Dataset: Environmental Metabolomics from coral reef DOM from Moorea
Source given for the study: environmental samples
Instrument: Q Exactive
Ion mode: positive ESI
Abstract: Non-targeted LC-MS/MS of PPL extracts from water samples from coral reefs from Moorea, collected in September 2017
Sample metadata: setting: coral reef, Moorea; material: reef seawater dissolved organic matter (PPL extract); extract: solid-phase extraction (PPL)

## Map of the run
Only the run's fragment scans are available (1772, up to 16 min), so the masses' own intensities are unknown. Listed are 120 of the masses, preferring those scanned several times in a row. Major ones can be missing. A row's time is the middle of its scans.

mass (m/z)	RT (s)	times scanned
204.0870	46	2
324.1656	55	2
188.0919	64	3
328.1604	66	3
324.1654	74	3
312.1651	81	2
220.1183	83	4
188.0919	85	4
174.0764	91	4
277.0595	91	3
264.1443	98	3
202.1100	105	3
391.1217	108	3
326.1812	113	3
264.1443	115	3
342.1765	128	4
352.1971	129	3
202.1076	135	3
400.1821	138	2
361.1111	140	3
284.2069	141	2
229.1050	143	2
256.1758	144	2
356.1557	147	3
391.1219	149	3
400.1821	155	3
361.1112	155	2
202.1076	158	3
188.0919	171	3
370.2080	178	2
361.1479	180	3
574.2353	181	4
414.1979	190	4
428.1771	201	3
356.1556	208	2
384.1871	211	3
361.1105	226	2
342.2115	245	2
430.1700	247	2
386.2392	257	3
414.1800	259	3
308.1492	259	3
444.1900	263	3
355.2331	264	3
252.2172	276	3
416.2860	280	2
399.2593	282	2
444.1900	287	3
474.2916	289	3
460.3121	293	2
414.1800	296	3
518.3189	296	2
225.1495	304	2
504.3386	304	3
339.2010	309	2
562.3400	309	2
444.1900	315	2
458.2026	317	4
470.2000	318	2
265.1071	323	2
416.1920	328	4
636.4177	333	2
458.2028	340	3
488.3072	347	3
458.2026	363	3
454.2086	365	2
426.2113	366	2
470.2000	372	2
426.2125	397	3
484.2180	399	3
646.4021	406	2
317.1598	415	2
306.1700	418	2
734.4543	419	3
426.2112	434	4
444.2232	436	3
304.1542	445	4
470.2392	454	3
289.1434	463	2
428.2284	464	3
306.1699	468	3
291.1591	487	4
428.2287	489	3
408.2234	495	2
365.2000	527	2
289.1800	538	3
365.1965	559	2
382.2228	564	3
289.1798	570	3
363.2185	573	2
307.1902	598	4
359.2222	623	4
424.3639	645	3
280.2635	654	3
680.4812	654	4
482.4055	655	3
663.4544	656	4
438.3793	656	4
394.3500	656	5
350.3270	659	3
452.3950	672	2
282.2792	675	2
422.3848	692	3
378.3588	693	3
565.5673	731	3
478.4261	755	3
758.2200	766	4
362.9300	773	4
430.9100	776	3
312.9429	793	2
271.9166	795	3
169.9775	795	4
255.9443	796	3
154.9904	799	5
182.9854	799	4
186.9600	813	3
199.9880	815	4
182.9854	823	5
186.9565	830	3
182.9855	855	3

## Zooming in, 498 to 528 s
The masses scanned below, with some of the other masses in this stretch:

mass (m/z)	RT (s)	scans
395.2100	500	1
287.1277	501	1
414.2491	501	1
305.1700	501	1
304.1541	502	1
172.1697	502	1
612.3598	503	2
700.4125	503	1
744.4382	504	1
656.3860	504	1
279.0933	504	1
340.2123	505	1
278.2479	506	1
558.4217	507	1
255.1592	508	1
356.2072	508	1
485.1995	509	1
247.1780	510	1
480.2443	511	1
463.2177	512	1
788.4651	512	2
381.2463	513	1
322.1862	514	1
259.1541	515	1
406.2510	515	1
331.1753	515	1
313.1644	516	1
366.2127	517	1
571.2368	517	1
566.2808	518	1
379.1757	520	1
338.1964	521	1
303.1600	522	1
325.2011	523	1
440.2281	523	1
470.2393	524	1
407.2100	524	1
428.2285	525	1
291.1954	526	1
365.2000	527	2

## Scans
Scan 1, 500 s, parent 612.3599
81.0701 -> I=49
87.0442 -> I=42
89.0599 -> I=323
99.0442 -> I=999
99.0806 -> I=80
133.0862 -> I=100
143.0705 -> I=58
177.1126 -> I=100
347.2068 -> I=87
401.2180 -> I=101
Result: Likely formula C28H50O13 ([M+NH4]+, ion C28H54NO13+). Estimated probability 0.97.
Peak formulas, by exact mass:
- 81.0701 = C6H9+
- 87.0442 = C4H7O2+
- 89.0599 = C4H9O2+
- 99.0442 = C5H7O2+
- 99.0806 = C6H11O+
- 133.0862 = C6H13O3+
- 143.0705 = C7H11O3+
- 177.1126 = C8H17O4+
- 347.2068 = C17H31O7+

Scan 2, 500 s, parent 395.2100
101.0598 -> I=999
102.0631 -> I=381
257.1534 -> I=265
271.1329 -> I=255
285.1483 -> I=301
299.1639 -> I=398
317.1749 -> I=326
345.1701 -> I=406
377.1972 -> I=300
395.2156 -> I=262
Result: By mass alone: 101.0598 C5H9O2+.

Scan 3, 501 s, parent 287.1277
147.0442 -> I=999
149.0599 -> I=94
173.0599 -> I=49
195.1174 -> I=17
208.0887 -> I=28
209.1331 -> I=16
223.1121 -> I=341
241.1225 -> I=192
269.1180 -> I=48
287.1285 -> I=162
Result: The ion is C17H19O4+. Estimated probability 1.00.
Peak formulas, by exact mass:
- 147.0442 = C9H7O2+ loss of C8H12O2
- 149.0599 = C9H9O2+ loss of C8H10O2
- 173.0599 = C11H9O2+ loss of C6H10O2
- 223.1121 = C16H15O+ loss of CH2O2 + H2O
- 241.1225 = C16H17O2+ loss of CH2O2
- 269.1180 = C17H17O3+ loss of H2O
- 287.1285 = precursor

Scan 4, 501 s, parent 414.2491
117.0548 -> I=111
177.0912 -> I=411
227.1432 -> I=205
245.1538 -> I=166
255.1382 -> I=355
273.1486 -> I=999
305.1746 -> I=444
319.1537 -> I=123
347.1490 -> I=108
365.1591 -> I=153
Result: Ion formula probably C21H36NO7+. Much of the strong signal is not assigned to this ion.

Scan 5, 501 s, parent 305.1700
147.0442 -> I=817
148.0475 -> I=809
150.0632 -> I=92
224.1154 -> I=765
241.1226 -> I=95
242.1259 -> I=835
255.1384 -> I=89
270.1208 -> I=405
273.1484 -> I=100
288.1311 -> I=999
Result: Likely calcium adduct ion: CaC13H31NO2S+. Estimated probability 0.52.

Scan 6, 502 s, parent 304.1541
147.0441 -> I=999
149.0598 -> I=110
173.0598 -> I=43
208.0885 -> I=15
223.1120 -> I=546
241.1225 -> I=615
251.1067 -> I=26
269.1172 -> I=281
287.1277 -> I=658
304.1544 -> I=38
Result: Likely formula C17H18O4 ([M+NH4]+, ion C17H22NO4+). Estimated probability 0.96.
Peak formulas, by exact mass:
- 147.0441 = C9H7O2+ loss of C8H15NO2
- 149.0598 = C9H9O2+ loss of C8H13NO2
- 173.0598 = C11H9O2+ loss of C6H13NO2
- 223.1120 = C16H15O+
- 241.1225 = C16H17O2+ loss of CH5NO2
- 269.1172 = C17H17O3+ loss of H2O + NH3
- 287.1277 = C17H19O4+ loss of NH3
- 304.1544 = precursor

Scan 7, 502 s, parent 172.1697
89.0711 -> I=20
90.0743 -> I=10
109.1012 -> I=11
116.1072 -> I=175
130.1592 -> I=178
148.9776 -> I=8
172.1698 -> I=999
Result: Likely formula C10H21NO ([M+H]+, ion C10H22NO+). Estimated probability 0.98.
Peak formulas, by exact mass:
- 109.1012 = C8H13+
- 116.1072 = C6H14NO+ loss of C4H8
- 130.1592 = C8H20N+ loss of C2H2O
- 172.1698 = precursor
Structure candidates for C10H21NO [M+H]+, most likely first:
- N,N-Dibutylacetamide, CCCCN(CCCC)C(C)=O: 17%
- not listed: 83%

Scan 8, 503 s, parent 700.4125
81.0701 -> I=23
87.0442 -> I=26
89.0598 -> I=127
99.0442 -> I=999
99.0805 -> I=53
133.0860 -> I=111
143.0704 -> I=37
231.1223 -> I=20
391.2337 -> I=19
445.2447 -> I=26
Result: Likely formula C32H58O15 ([M+NH4]+, ion C32H62NO15+). Estimated probability 0.99.
Peak formulas, by exact mass:
- 89.0598 = C4H9O2+
- 99.0442 = C5H7O2+
- 99.0805 = C6H11O+
- 133.0860 = C6H13O3+

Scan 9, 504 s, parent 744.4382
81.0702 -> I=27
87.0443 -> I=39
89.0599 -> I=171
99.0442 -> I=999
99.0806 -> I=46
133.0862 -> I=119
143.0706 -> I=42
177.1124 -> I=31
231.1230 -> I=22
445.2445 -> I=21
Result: Likely formula C34H62O16 ([M+NH4]+, ion C34H66NO16+). Estimated probability 0.99.
Peak formulas, by exact mass:
- 89.0599 = C4H9O2+
- 99.0442 = C5H7O2+
- 99.0806 = C6H11O+
- 133.0862 = C6H13O3+
- 143.0706 = C7H11O3+

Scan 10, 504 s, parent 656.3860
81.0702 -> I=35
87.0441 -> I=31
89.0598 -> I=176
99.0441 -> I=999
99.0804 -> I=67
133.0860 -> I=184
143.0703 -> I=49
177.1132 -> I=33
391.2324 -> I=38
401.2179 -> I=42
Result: Likely formula C30H54O14 ([M+NH4]+, ion C30H58NO14+). Estimated probability 0.99.
Peak formulas, by exact mass:
- 89.0598 = C4H9O2+
- 99.0441 = C5H7O2+
- 99.0804 = C6H11O+
- 133.0860 = C6H13O3+
- 143.0703 = C7H11O3+

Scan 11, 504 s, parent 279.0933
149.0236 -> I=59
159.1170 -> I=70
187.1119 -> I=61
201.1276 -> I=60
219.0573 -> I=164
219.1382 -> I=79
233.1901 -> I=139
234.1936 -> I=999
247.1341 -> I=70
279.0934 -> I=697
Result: Ion formula probably C18H16OP+. A better scan would help confirm this.

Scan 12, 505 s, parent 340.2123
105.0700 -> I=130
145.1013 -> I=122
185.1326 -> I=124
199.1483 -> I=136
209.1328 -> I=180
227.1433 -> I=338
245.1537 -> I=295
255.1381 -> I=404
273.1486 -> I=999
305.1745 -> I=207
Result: The ion is C18H30NO5+. Estimated probability 1.00.
Peak formulas, by exact mass:
- 105.0700 = C8H9+
- 145.1013 = C11H13+ loss of C7H17NO5
- 185.1326 = C14H17+
- 199.1483 = C15H19+
- 209.1328 = C16H17+
- 227.1433 = C16H19O+
- 245.1537 = C16H21O2+
- 255.1381 = C17H19O2+
- 273.1486 = C17H21O3+
- 305.1745 = C18H25O4+ loss of H2O + NH3

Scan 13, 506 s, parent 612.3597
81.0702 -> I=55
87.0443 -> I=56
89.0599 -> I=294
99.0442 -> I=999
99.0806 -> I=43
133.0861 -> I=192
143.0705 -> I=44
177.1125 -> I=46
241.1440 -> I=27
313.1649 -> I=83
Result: Likely formula C28H50O13 ([M+NH4]+, ion C28H54NO13+). Estimated probability 0.99. Likely class: Carboxylic acids and derivatives.
Peak formulas, by exact mass:
- 81.0702 = C6H9+
- 87.0443 = C4H7O2+
- 89.0599 = C4H9O2+
- 99.0442 = C5H7O2+
- 99.0806 = C6H11O+
- 133.0861 = C6H13O3+
- 143.0705 = C7H11O3+
- 177.1125 = C8H17O4+
- 313.1649 = C16H25O6+

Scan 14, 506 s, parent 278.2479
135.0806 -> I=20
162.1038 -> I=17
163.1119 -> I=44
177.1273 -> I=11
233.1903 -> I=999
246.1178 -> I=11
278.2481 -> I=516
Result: The ion is C18H32NO+. Estimated probability 1.00.
Peak formulas, by exact mass:
- 163.1119 = C11H15O+ loss of C7H17N
- 233.1903 = C16H25O+ loss of C2H7N
- 278.2481 = precursor

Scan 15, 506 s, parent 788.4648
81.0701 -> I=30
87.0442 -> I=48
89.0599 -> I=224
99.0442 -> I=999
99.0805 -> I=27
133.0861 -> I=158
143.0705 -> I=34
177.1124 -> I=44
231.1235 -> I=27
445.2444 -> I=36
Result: Likely formula C36H66O17 ([M+NH4]+, ion C36H70NO17+). Estimated probability 0.95.
Peak formulas, by exact mass:
- 87.0442 = C4H7O2+
- 89.0599 = C4H9O2+
- 99.0442 = C5H7O2+
- 133.0861 = C6H13O3+
- 177.1124 = C8H17O4+

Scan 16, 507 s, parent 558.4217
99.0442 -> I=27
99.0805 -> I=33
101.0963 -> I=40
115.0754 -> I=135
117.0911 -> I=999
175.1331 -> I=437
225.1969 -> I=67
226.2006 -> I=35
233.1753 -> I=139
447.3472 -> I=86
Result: [M+NH4]+ of C27H56O10; best candidate, uncertain: PPG (9), CC(O)COC(C)COC(C)COC(C)COC(C)COC(C)COC(C)COC(C)COC(C)CO. Estimated probability 0.66.
Peak formulas, by exact mass:
- 101.0963 = C6H13O+
- 115.0754 = C6H11O2+
- 117.0911 = C6H13O2+
- 175.1331 = C9H19O3+
- 233.1753 = C12H25O4+
Structure candidates for C27H56O10 [M+NH4]+, most likely first:
- PPG (9), CC(O)COC(C)COC(C)COC(C)COC(C)COC(C)COC(C)COC(C)COC(C)CO: 66%
- not listed: 34%

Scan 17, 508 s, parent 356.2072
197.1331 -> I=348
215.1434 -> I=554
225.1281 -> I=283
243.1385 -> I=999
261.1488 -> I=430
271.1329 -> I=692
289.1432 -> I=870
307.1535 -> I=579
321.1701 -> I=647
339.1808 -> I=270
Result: Likely formula C18H26O6 ([M+NH4]+, ion C18H30NO6+). Estimated probability 0.99.
Peak formulas, by exact mass:
- 197.1331 = C15H17+
- 215.1434 = C15H19O+
- 225.1281 = C16H17O+
- 243.1385 = C16H19O2+
- 261.1488 = C16H21O3+
- 271.1329 = C17H19O3+
- 289.1432 = C17H21O4+
- 307.1535 = C17H23O5+
- 321.1701 = C18H25O5+ loss of H2O + NH3
- 339.1808 = C18H27O6+ loss of NH3

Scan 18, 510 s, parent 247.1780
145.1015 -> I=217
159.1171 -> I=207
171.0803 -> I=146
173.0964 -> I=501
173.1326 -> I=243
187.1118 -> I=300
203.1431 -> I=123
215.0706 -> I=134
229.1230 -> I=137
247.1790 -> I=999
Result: Ion formula probably C13H24N2NaO+. Another ion of the same compound would help confirm this.

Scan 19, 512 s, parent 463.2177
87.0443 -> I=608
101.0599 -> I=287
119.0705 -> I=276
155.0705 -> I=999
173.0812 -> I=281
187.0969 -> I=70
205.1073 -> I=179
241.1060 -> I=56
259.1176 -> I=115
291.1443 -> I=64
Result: The ion is C21H35O11+. Estimated probability 0.99. Likely class: Carboxylic acids and derivatives.
Peak formulas, by exact mass:
- 87.0443 = C4H7O2+
- 101.0599 = C5H9O2+
- 119.0705 = C5H11O3+
- 155.0705 = C8H11O3+
- 173.0812 = C8H13O4+
- 187.0969 = C9H15O4+
- 205.1073 = C9H17O5+
- 259.1176 = C12H19O6+
- 291.1443 = C13H23O7+ loss of C8H12O4

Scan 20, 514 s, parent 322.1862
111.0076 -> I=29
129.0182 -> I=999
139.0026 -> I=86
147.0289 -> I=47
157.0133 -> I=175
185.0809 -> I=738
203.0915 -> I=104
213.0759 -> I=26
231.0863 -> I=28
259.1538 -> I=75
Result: [M+NH4]+ of C14H24O7; a weak lead is 1,3-Dibutyl citrate, CCCCOC(=O)CC(O)(CC(=O)OCCCC)C(=O)O or something close to it. Estimated probability 0.51.
Peak formulas, by exact mass:
- 129.0182 = C5H5O4+
- 147.0289 = C5H7O5+ loss of C9H21NO2
- 157.0133 = C6H5O5+
- 203.0915 = C9H15O5+ loss of C5H13NO2
- 259.1538 = C13H23O5+ loss of CH5NO2
Structure candidates for C14H24O7 [M+NH4]+, most likely first:
- 1,3-Dibutyl citrate, CCCCOC(=O)CC(O)(CC(=O)OCCCC)C(=O)O: 28%
- 5-butoxy-3-butoxycarbonyl-3-hydroxy-5-oxopentanoic acid, CCCCOC(=O)CC(O)(CC(=O)O)C(=O)OCCCC: 9%
- not listed: 63%

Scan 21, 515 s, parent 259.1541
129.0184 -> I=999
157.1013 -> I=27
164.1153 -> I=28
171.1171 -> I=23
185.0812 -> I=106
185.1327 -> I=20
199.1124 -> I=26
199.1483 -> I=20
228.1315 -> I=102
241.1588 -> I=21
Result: Likely formula C13H22O5 ([M+H]+, ion C13H23O5+). Estimated probability 0.92.
Peak formulas, by exact mass:
- 129.0184 = C5H5O4+ loss of C8H18O
- 185.0812 = C9H13O4+ loss of C4H10O
Structure candidates for C13H22O5 [M+H]+, most likely first:
- dibutyl 2-acetylpropanedioate, CCCCOC(=O)C(C(C)=O)C(=O)OCCCC: 6%
- dibutyl 3-oxopentanedioate, CCCCOC(=O)CC(=O)CC(=O)OCCCC: 4%
- not listed: 90%

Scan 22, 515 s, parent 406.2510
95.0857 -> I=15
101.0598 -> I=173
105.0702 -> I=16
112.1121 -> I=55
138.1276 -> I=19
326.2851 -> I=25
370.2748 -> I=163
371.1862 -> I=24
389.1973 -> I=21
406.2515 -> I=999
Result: Tentative formulas, best first: C24H37ClNO2+ 0.15. Precursor loses HCl to 370.2748, HPO3 to 326.2851. By mass alone: 138.1276 C9H16N+, 112.1121 C7H14N+, 105.0702 C8H9+, 101.0598 C5H9O2+, 95.0857 C7H11+.

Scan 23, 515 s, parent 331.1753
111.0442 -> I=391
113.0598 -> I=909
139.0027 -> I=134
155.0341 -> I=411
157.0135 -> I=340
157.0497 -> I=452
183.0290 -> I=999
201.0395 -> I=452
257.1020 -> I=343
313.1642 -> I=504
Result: Likely formula C16H26O7 ([M+H]+, ion C16H27O7+). Estimated probability 0.78.
Peak formulas, by exact mass:
- 111.0442 = C6H7O2+
- 113.0598 = C6H9O2+
- 155.0341 = C7H7O4+ loss of C9H20O3
- 157.0135 = C6H5O5+ loss of C10H22O2
- 157.0497 = C7H9O4+ loss of C9H18O3
- 201.0395 = C8H9O6+ loss of C8H18O
- 257.1020 = C12H17O6+ loss of C4H10O
- 313.1642 = C16H25O6+ loss of H2O

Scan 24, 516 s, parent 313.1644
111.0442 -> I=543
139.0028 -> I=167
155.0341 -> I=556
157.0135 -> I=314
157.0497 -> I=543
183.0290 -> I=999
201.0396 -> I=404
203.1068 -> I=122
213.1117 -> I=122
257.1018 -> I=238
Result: Appears at about the same time as scan 23, and the two masses fit one molecule, C16H26O7, as [M+H]+ there and [M+H-H2O]+ here. The ion is then C16H25O6+.
Peak formulas, by exact mass:
- 111.0442 = C6H7O2+
- 155.0341 = C7H7O4+ loss of C9H18O2
- 157.0135 = C6H5O5+ loss of C10H20O
- 157.0497 = C7H9O4+ loss of C9H16O2
- 183.0290 = C8H7O5+ loss of C8H18O
- 201.0396 = C8H9O6+ loss of C8H16
- 203.1068 = C13H15O2+
- 213.1117 = C11H17O4+ loss of C5H8O2
- 257.1018 = C12H17O6+ loss of C4H8

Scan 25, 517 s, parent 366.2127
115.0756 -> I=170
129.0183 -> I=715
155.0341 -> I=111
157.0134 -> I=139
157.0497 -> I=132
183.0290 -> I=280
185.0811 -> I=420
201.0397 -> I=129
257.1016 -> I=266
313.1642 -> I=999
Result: Likely formula C16H28O8 ([M+NH4]+, ion C16H32NO8+). Estimated probability 0.95. Likely class: Carboxylic acids and derivatives.
Peak formulas, by exact mass:
- 115.0756 = C6H11O2+
- 129.0183 = C5H5O4+
- 155.0341 = C7H7O4+
- 157.0134 = C6H5O5+
- 157.0497 = C7H9O4+
- 183.0290 = C8H7O5+
- 185.0811 = C9H13O4+
- 201.0397 = C8H9O6+
- 313.1642 = C16H25O6+ loss of 2 H2O + NH3

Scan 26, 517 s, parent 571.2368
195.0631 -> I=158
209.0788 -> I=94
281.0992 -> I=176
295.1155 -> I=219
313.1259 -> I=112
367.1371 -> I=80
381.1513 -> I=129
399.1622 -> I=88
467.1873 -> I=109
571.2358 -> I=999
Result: Likely formula C25H40O13 ([M+Na]+, ion C25H40NaO13+). Estimated probability 0.99.
Peak formulas, by exact mass:
- 195.0631 = C8H12NaO4+
- 209.0788 = C9H14NaO4+
- 281.0992 = C12H18NaO6+
- 295.1155 = C13H20NaO6+
- 313.1259 = C13H22NaO7+
- 367.1371 = C16H24NaO8+
- 381.1513 = C17H26NaO8+ loss of C8H14O5
- 399.1622 = C17H28NaO9+ loss of C8H12O4
- 571.2358 = precursor
Structure candidates for C25H40O13 [M+Na]+, most likely first:
- COC(=O)CC(C)OC(=O)CC(C)OC(=O)CC(C)OC(=O)CC(C)OC(=O)CC(C)OC(=O)CC(C)O (in silico): 8%
- CCC(O)C(=O)OC(CC)C(=O)OC(CC)C(=O)OC(CC)C(=O)OC(CC)C(=O)OC(CC)C(=O)OC: 5%
- not listed: 87%

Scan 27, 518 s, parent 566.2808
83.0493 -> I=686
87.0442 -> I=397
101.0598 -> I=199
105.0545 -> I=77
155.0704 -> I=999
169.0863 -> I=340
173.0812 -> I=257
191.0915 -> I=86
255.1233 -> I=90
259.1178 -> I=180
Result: Comes out with scan 26, and together they fit one molecule, C25H40O13, as [M+Na]+ there and [M+NH4]+ here. That would make the ion C25H44NO13+.
Peak formulas, by exact mass:
- 83.0493 = C5H7O+
- 87.0442 = C4H7O2+
- 101.0598 = C5H9O2+
- 105.0545 = C4H9O3+
- 155.0704 = C8H11O3+
- 169.0863 = C9H13O3+
- 173.0812 = C8H13O4+
- 191.0915 = C8H15O5+
- 255.1233 = C13H19O5+
- 259.1178 = C12H19O6+

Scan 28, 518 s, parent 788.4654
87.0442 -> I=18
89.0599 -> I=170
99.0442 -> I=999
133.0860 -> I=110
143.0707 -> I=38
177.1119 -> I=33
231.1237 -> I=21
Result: Likely formula C36H66O17 ([M+NH4]+, ion C36H70NO17+). Estimated probability 0.95.
Peak formulas, by exact mass:
- 89.0599 = C4H9O2+
- 99.0442 = C5H7O2+
- 133.0860 = C6H13O3+

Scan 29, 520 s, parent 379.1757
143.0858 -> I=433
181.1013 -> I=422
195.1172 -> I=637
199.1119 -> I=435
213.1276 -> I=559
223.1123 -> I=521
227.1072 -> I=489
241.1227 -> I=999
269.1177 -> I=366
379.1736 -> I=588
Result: Likely formula C20H26O7 ([M+H]+, ion C20H27O7+). Estimated probability 0.90.
Peak formulas, by exact mass:
- 143.0858 = C11H11+
- 181.1013 = C14H13+ loss of C6H14O7
- 195.1172 = C15H15+ loss of C5H12O7
- 199.1119 = C14H15O+ loss of C6H12O6
- 213.1276 = C15H17O+ loss of C5H10O6
- 227.1072 = C15H15O2+ loss of C5H12O5
- 241.1227 = C16H17O2+ loss of C4H10O5
- 269.1177 = C17H17O3+
- 379.1736 = precursor
Structure candidates for C20H26O7 [M+H]+, most likely first:
- COC(=O)CC1OC(=O)C=C2C3(C)CCCC(C)(C(C)=O)C3C(O)C3OC213: 16%
- not listed: 84%

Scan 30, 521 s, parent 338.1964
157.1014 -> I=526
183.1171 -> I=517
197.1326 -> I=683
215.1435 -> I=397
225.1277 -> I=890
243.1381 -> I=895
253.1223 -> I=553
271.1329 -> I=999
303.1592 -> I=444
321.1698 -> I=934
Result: Likely formula C18H24O5 ([M+NH4]+, ion C18H28NO5+). Estimated probability 1.00.
Peak formulas, by exact mass:
- 157.1014 = C12H13+ loss of C6H15NO5
- 183.1171 = C14H15+
- 197.1326 = C15H17+
- 215.1435 = C15H19O+ loss of C3H9NO4
- 225.1277 = C16H17O+
- 243.1381 = C16H19O2+
- 253.1223 = C17H17O2+
- 271.1329 = C17H19O3+
- 303.1592 = C18H23O4+ loss of H2O + NH3
- 321.1698 = C18H25O5+ loss of NH3

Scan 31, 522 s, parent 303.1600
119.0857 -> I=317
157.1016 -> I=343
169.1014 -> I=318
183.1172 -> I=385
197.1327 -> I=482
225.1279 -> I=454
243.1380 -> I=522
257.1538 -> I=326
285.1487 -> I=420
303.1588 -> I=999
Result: Comes out with scan 30, and the two masses fit one molecule, C18H24O5, as [M+NH4]+ there and [M+H-H2O]+ here. That would make the ion C18H23O4+.
Peak formulas, by exact mass:
- 119.0857 = C9H11+ loss of C9H12O4
- 157.1016 = C12H13+ loss of C6H10O4
- 169.1014 = C13H13+ loss of C5H10O4
- 183.1172 = C14H15+ loss of C4H8O4
- 197.1327 = C15H17+ loss of C3H6O4
- 225.1279 = C16H17O+ loss of C2H6O3
- 243.1380 = C16H19O2+ loss of C2H4O2
- 257.1538 = C17H21O2+ loss of CH2O2
- 285.1487 = C18H21O3+ loss of H2O
- 303.1588 = precursor

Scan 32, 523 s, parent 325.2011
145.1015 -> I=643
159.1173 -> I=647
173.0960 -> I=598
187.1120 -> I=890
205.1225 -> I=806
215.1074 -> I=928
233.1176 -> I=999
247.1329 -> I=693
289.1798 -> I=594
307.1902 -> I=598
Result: Likely formula C18H28O5 ([M+H]+, ion C18H29O5+). A better scan would help confirm this. Estimated probability 0.76.
Peak formulas, by exact mass:
- 145.1015 = C11H13+ loss of C7H16O5
- 159.1173 = C12H15+ loss of C6H14O5
- 173.0960 = C12H13O+
- 205.1225 = C13H17O2+ loss of C5H12O3
- 247.1329 = C15H19O3+
- 289.1798 = C18H25O3+ loss of 2 H2O
- 307.1902 = C18H27O4+ loss of H2O

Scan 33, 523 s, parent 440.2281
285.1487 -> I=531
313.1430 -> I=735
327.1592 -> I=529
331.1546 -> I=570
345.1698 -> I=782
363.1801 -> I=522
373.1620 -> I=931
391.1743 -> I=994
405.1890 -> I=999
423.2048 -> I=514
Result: Likely formula C22H30O8 ([M+NH4]+, ion C22H34NO8+). Estimated probability 0.96.
Peak formulas, by exact mass:
- 313.1430 = C19H21O4+
- 327.1592 = C20H23O4+
- 331.1546 = C19H23O5+
- 345.1698 = C20H25O5+
- 363.1801 = C20H27O6+ loss of C2H7NO2
- 391.1743 = C21H27O7+

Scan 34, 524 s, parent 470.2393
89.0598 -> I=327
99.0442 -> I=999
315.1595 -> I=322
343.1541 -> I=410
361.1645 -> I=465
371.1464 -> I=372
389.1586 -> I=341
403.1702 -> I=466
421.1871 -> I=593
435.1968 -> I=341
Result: Likely formula C23H32O9 ([M+NH4]+, ion C23H36NO9+). Estimated probability 0.94.
Peak formulas, by exact mass:
- 89.0598 = C4H9O2+
- 99.0442 = C5H7O2+
- 343.1541 = C20H23O5+
- 361.1645 = C20H25O6+
- 389.1586 = C21H25O7+
- 421.1871 = C22H29O8+

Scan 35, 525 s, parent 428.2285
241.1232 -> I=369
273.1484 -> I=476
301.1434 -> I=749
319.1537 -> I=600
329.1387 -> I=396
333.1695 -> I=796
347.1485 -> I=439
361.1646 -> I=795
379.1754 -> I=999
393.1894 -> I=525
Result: The ion is C21H34NO8+. Estimated probability 0.99.
Peak formulas, by exact mass:
- 301.1434 = C18H21O4+
- 319.1537 = C18H23O5+
- 329.1387 = C19H21O5+
- 333.1695 = C19H25O5+
- 347.1485 = C19H23O6+
- 361.1646 = C20H25O6+
- 379.1754 = C20H27O7+

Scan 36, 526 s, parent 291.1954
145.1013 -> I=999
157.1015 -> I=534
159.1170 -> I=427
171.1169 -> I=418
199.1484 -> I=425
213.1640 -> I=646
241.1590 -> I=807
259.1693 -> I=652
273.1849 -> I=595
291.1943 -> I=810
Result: The ion is C18H27O3+. Estimated probability 1.00.
Peak formulas, by exact mass:
- 145.1013 = C11H13+ loss of C7H14O3
- 157.1015 = C12H13+ loss of C6H14O3
- 159.1170 = C12H15+ loss of C6H12O3
- 171.1169 = C13H15+ loss of C5H12O3
- 199.1484 = C15H19+ loss of C3H8O3
- 213.1640 = C16H21+ loss of C2H6O3
- 241.1590 = C17H21O+
- 259.1693 = C17H23O2+ loss of CH4O
- 273.1849 = C18H25O2+ loss of H2O
- 291.1943 = precursor

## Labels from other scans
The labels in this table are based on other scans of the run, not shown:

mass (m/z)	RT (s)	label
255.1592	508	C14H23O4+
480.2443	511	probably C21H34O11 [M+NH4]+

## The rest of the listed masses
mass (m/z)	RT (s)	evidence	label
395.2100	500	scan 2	unassigned
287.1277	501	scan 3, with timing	probably [M+H]+ of the molecule that gives 304.1541 (C17H18O4)
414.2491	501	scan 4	tentatively C21H36NO7+ (the spectrum may be mixed)
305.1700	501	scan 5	probably a calcium adduct ion
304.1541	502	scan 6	probably C17H18O4 [M+NH4]+
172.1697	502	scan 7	probably C10H21NO [M+H]+
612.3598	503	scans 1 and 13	probably C28H50O13 [M+NH4]+, in a PEG-type series, so probably a contaminant
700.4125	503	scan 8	probably C32H58O15 [M+NH4]+, in a PEG-type series, so probably a contaminant
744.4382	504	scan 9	probably C34H62O16 [M+NH4]+, in a PEG-type series, so probably a contaminant
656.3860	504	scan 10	probably C30H54O14 [M+NH4]+, in a PEG-type series, so probably a contaminant
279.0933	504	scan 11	tentatively C18H16OP+
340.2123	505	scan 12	C18H30NO5+
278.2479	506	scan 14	C18H32NO+
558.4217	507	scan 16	tentatively PPG (9), C27H56O10 [M+NH4]+, usually a lab contaminant
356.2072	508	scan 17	probably C18H26O6 [M+NH4]+
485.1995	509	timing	probably [M+Na]+ of the molecule that gives 480.2443 (C21H34O11)
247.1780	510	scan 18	tentatively C13H24N2NaO+
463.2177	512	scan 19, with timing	probably [M+H]+ of the molecule that gives 480.2443 (C21H34O11)
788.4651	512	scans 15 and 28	probably C36H66O17 [M+NH4]+, in a PEG-type series, so probably a contaminant
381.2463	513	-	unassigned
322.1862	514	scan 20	tentatively 1,3-Dibutyl citrate or an isomer, C14H24O7 [M+NH4]+, usually a lab contaminant
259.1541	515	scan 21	probably C13H22O5 [M+H]+
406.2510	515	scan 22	unassigned
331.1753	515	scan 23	probably C16H26O7 [M+H]+
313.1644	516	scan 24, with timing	probably [M+H-H2O]+ of the molecule that gives 331.1753 (C16H26O7)
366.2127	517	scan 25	probably C16H28O8 [M+NH4]+
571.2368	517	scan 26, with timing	probably [M+Na]+ of the molecule that gives 566.2808 (C25H40O13)
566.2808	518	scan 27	probably C25H40O13 [M+NH4]+
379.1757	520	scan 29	probably C20H26O7 [M+H]+
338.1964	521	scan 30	probably C18H24O5 [M+NH4]+
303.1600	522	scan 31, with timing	probably [M+H-H2O]+ of the molecule that gives 338.1964 (C18H24O5)
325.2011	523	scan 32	probably C18H28O5 [M+H]+
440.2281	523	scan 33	probably C22H30O8 [M+NH4]+
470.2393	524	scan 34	probably C23H32O9 [M+NH4]+
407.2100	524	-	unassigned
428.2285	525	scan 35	C21H34NO8+
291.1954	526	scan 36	C18H27O3+
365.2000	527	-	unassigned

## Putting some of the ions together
- At 502 s, 2 masses probably come from one molecule, C17H18O4: 304.1541 [M+NH4]+ and 287.1277 [M+H]+.
- At 511 s, 3 masses probably come from one molecule, C21H34O11: 480.2443 [M+NH4]+, 463.2177 [M+H]+ and 485.1995 [M+Na]+.
- At 515 s, 2 masses probably come from one molecule, C16H26O7: 331.1753 [M+H]+ and 313.1644 [M+H-H2O]+.
- At 518 s, 2 masses probably come from one molecule, C25H40O13: 566.2808 [M+NH4]+ and 571.2368 [M+Na]+.
- At 521 s, 2 masses probably come from one molecule, C18H24O5: 338.1964 [M+NH4]+ and 303.1600 [M+H-H2O]+.